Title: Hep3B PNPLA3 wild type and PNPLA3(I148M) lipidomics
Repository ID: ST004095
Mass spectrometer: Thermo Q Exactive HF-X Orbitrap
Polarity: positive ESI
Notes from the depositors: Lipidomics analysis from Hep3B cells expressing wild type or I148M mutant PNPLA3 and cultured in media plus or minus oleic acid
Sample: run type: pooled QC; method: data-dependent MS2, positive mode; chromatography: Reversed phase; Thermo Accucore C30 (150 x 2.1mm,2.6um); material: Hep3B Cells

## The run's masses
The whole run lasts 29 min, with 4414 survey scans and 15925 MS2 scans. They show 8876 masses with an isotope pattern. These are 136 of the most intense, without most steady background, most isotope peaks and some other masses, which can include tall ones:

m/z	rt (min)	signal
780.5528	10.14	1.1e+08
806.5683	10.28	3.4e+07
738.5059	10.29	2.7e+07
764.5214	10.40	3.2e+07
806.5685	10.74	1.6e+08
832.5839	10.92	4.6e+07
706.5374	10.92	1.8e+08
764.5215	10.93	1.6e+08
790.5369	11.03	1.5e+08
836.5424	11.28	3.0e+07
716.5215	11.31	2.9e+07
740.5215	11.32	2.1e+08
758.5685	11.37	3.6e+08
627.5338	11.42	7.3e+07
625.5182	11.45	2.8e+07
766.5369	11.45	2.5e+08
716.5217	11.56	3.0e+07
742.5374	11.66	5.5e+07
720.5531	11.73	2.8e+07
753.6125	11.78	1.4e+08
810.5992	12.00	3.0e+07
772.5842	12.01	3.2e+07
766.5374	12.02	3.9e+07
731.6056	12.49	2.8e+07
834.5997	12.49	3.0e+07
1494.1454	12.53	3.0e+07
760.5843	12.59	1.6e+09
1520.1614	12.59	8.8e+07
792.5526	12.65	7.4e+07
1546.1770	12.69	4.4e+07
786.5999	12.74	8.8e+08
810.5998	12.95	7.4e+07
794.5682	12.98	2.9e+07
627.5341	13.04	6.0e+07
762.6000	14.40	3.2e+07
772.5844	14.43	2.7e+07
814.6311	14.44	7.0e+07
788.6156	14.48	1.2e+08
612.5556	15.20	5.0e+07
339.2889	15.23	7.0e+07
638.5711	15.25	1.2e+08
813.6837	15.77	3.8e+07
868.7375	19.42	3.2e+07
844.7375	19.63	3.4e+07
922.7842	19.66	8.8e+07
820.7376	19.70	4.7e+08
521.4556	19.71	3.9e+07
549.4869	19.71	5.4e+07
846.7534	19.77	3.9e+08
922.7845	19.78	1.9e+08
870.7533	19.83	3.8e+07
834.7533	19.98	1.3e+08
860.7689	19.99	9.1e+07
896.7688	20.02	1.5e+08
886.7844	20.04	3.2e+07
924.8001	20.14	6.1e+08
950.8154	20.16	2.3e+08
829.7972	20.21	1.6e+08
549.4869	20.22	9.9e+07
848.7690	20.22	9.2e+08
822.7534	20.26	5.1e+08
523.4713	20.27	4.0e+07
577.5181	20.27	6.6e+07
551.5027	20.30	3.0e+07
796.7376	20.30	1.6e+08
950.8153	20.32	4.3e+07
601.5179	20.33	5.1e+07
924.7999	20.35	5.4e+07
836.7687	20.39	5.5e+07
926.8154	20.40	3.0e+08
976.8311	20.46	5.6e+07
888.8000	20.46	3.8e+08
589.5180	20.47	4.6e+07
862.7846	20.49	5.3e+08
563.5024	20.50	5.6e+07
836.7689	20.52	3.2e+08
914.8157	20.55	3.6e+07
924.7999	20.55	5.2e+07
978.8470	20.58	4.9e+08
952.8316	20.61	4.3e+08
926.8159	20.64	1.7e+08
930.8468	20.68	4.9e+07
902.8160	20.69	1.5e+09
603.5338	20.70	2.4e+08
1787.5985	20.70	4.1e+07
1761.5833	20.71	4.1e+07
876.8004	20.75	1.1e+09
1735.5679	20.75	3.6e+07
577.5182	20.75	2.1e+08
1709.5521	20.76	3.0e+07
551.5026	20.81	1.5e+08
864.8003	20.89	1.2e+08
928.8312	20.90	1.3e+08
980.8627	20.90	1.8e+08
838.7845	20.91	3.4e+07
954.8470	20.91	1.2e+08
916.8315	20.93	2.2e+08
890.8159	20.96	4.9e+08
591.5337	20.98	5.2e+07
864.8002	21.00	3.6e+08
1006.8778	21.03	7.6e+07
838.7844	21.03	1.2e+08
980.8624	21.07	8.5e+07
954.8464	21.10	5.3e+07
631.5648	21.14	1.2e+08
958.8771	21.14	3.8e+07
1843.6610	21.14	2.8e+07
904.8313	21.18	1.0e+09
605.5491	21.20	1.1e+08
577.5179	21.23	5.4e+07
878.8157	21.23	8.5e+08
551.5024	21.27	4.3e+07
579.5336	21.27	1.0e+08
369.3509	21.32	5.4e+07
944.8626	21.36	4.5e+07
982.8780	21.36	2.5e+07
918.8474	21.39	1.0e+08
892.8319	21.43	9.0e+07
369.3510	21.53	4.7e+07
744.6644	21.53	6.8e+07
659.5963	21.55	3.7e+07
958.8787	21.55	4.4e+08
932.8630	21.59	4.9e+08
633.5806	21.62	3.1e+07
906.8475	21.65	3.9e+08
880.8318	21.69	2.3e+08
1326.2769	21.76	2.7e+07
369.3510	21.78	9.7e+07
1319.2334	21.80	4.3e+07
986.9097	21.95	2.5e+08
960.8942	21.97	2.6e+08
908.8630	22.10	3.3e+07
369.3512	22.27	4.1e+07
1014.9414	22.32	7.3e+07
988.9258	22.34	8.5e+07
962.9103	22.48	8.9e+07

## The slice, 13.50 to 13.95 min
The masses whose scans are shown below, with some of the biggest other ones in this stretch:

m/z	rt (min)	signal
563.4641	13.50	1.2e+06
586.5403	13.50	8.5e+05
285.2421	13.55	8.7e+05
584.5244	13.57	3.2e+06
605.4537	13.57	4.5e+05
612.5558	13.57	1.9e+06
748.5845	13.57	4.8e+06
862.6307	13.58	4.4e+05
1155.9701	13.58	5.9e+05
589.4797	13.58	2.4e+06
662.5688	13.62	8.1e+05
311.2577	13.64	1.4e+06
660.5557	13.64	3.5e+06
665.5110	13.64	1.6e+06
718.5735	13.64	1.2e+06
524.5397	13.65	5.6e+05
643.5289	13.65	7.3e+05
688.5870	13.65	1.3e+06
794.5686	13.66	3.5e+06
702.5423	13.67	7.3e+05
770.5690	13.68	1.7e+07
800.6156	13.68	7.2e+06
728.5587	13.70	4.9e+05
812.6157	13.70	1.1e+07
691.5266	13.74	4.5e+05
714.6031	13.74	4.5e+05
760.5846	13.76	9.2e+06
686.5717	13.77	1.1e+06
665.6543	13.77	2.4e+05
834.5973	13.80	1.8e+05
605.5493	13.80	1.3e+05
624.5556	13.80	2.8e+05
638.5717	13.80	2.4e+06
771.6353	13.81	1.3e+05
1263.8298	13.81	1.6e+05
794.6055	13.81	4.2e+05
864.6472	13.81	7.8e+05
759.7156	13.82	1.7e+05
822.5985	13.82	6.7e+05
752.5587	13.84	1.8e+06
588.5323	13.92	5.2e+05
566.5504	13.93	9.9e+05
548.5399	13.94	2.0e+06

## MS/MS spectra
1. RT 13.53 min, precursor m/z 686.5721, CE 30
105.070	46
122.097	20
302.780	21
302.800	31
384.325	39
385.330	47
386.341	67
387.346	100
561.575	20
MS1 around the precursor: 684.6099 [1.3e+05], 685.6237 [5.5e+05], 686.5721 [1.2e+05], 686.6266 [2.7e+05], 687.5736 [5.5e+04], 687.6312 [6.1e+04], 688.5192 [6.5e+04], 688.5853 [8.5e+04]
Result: No confident match or formula. The spectrum may be mixed.

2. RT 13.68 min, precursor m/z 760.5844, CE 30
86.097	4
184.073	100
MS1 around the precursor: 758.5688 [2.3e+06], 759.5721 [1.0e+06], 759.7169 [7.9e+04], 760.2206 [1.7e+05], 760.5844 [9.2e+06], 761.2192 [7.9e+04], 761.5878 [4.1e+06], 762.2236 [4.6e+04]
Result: Likely formula C42H82NO8P ([M+H]+, ion C42H83NO8P+). Likely class: Glycerophospholipids.

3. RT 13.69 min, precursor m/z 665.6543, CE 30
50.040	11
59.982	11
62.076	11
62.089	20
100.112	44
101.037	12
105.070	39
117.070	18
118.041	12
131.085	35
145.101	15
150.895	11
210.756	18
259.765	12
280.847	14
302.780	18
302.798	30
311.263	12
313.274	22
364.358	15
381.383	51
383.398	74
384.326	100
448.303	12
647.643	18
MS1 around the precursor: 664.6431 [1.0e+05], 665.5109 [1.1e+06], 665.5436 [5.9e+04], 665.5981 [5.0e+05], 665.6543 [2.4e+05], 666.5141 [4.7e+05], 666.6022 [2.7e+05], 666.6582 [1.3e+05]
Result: Tentative composition C42H85N2O3+. The spectrum may be mixed.

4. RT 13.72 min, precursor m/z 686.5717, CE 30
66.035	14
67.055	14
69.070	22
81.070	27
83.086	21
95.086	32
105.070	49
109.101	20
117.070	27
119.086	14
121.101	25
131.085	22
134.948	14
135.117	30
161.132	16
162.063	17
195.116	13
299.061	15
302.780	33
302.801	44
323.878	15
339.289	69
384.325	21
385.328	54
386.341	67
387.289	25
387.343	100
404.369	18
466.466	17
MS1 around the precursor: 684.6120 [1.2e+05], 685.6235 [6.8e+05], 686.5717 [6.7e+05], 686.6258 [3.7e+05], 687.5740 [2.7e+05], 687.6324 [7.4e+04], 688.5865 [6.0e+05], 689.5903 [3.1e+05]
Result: No annotation.

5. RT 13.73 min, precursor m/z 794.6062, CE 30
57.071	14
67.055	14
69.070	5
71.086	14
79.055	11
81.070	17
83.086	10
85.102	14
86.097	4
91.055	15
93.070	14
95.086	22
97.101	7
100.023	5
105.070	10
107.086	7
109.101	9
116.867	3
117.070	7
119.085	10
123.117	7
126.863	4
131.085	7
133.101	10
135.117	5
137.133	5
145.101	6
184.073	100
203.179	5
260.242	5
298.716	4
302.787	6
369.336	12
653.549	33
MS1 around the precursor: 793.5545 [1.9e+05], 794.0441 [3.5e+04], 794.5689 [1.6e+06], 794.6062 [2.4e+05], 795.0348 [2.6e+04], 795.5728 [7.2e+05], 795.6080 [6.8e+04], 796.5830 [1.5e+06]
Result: [M+H]+ of PC O-38:5, C46H84NO7P. This scan alone may not settle the call. The spectrum may be mixed.

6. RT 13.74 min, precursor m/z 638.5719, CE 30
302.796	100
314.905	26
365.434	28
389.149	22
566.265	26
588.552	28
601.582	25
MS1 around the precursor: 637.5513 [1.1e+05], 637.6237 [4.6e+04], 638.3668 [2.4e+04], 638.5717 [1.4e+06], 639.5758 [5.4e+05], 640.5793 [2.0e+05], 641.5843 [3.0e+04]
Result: Likely inorganic or metal-containing ion.

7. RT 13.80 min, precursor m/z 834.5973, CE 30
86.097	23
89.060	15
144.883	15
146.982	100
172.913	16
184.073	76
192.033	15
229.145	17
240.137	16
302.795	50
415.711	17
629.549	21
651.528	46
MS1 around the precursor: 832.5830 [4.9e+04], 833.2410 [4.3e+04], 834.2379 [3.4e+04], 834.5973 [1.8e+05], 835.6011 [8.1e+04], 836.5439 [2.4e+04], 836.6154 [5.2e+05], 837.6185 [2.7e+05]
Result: [M+Na]+ of PC 38:3, C46H86NO8P. This ion alone may not settle the call.

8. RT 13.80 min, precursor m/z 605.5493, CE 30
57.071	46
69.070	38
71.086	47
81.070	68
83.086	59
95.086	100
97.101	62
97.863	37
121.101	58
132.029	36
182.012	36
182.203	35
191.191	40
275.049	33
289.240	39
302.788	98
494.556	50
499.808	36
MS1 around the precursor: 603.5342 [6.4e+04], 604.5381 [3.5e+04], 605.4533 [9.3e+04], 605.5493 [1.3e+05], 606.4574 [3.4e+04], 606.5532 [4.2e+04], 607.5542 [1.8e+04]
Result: Tentative composition C39H73O4+.

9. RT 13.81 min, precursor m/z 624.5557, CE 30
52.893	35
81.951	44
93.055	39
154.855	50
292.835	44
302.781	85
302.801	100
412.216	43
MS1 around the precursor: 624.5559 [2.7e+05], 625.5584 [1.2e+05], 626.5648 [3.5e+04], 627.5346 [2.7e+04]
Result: Likely inorganic or metal-containing ion.

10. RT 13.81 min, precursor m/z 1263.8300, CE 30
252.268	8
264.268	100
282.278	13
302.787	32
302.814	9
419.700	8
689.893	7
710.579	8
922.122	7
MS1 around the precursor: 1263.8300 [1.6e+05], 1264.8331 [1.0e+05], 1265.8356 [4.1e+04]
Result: [M+H]+ of C65H118N2O21; a weak lead is GM3 d18:1/24:1, CCCCCCCCC=CCCCCCCCCCCCCCC(=O)NC(COC1OC(CO)C(OC2OC(CO)C(O)C(OC3(C(=O)O)CC(O)C(NC(C)=O)C(C(O)C(O)CO)O3)C2O)C(O)C1O)C(O)C=CCCCCCCCCCCCCC or something close to it.

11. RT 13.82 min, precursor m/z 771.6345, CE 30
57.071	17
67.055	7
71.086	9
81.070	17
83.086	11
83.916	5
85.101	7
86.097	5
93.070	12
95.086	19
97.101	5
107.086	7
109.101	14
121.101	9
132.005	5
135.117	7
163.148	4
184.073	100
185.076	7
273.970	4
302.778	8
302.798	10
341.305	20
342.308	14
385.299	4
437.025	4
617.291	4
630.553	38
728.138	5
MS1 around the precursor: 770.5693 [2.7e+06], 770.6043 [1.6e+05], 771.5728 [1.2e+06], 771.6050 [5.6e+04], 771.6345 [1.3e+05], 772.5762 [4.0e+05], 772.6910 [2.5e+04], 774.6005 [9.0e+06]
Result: Not annotated. The spectrum may be mixed.

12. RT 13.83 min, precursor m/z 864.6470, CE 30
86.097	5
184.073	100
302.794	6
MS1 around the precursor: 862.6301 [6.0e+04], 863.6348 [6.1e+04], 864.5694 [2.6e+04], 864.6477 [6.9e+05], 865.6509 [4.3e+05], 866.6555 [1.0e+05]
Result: Lipid: PC 42:5 (C50H90NO8P, [M+H]+).

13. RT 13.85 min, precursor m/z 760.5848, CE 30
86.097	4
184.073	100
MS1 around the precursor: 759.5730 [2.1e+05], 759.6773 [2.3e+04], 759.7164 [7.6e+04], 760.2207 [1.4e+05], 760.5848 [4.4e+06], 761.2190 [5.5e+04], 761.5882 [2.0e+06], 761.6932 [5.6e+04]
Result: Likely formula C42H82NO8P ([M+H]+, ion C42H83NO8P+). Likely class: Glycerophospholipids.

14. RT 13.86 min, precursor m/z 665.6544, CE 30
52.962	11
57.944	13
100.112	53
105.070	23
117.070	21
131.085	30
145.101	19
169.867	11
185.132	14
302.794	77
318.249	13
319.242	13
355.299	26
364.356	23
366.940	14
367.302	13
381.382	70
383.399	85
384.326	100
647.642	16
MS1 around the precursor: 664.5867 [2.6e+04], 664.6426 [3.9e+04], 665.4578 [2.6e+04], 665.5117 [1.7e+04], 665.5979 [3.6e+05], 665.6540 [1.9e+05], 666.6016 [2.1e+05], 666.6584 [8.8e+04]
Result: Tentative composition C42H85N2O3+. This spectrum alone may not be enough to confirm it. The spectrum may be mixed.

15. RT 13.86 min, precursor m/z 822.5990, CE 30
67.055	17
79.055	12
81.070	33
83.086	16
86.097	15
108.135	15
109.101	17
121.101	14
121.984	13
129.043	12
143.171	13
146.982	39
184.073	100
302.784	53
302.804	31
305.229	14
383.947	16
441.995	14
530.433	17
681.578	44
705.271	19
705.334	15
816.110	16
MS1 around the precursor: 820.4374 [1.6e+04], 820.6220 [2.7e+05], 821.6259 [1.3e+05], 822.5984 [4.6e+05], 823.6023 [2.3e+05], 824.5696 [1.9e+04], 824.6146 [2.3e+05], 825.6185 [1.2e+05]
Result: The ion is C47H85NO8P+.

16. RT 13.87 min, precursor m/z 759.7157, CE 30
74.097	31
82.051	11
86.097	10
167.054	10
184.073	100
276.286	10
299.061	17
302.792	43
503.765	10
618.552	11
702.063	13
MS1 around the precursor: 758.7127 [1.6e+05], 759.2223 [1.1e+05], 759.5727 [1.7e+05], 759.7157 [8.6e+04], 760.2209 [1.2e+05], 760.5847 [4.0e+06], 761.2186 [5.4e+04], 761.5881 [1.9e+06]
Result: No confident match or formula. The spectrum may be mixed.

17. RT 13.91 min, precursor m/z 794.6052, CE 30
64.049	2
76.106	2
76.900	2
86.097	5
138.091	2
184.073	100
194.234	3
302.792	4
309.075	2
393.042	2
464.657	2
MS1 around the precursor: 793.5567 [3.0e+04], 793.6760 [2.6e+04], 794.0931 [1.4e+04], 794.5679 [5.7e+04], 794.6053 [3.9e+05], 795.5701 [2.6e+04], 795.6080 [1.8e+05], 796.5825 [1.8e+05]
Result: [M+H]+ of PC O-38:5, C46H84NO7P (rule-based lipid annotation).

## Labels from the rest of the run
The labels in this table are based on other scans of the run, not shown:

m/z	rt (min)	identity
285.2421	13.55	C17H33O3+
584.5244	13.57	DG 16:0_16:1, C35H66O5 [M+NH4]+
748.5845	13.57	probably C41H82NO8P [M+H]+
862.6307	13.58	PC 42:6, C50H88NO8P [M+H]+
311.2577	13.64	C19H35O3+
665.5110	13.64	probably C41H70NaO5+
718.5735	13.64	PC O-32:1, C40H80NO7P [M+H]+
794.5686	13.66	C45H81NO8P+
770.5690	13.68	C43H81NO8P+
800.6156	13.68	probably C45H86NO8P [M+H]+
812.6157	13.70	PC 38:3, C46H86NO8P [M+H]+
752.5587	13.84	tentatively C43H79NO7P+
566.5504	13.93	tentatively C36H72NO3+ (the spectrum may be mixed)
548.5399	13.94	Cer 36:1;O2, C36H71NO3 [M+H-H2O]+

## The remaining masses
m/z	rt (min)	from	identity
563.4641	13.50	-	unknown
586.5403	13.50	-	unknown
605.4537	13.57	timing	probably [M+K]+ of the molecule that gives 584.5244 (DG 16:0_16:1)
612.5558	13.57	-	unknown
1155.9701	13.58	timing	probably [2M+Na]+ of the molecule that gives 584.5244 (DG 16:0_16:1)
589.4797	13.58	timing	probably [M+Na]+ of the molecule that gives 584.5244 (DG 16:0_16:1)
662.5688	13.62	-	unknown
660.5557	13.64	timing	probably [M+NH4]+ of the molecule that gives 665.5110 (C41H70O5)
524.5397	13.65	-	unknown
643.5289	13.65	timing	probably [M+H]+ of the molecule that gives 665.5110 (C41H70O5)
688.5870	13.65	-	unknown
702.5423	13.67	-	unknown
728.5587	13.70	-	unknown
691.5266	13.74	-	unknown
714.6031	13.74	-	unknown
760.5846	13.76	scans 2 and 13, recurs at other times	probably C42H82NO8P [M+H]+ (perhaps background, or a peak's tail)
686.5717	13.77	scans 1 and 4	unknown
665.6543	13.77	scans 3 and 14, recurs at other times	tentatively C42H85N2O3+ (the spectrum may be mixed) (perhaps background, or a peak's tail)
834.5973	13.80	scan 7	likely PC 38:3, C46H86NO8P [M+Na]+
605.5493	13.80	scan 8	tentatively C39H73O4+
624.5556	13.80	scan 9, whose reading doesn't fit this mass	unknown
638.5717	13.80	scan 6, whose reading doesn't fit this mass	unknown
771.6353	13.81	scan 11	unknown
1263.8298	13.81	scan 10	tentatively GM3 d18:1/24:1 or an isomer, C65H118N2O21 [M+H]+
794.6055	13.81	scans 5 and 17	likely PC O-38:5, C46H84NO7P [M+H]+ (the spectrum may be mixed)
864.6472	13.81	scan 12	PC 42:5, C50H90NO8P [M+H]+
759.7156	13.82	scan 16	unknown
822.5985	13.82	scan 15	probably C47H85NO8P+
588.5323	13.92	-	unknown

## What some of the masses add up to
- At 13.57 min, 4 masses probably come from one molecule, DG 16:0_16:1 (C35H66O5): 584.5244 [M+NH4]+, 589.4797 [M+Na]+, 605.4537 [M+K]+ and 1155.9701 [2M+Na]+.
- At 13.64 min, 3 masses probably come from one molecule, C41H70O5: 665.5110 [M+Na]+, 643.5289 [M+H]+ and 660.5557 [M+NH4]+.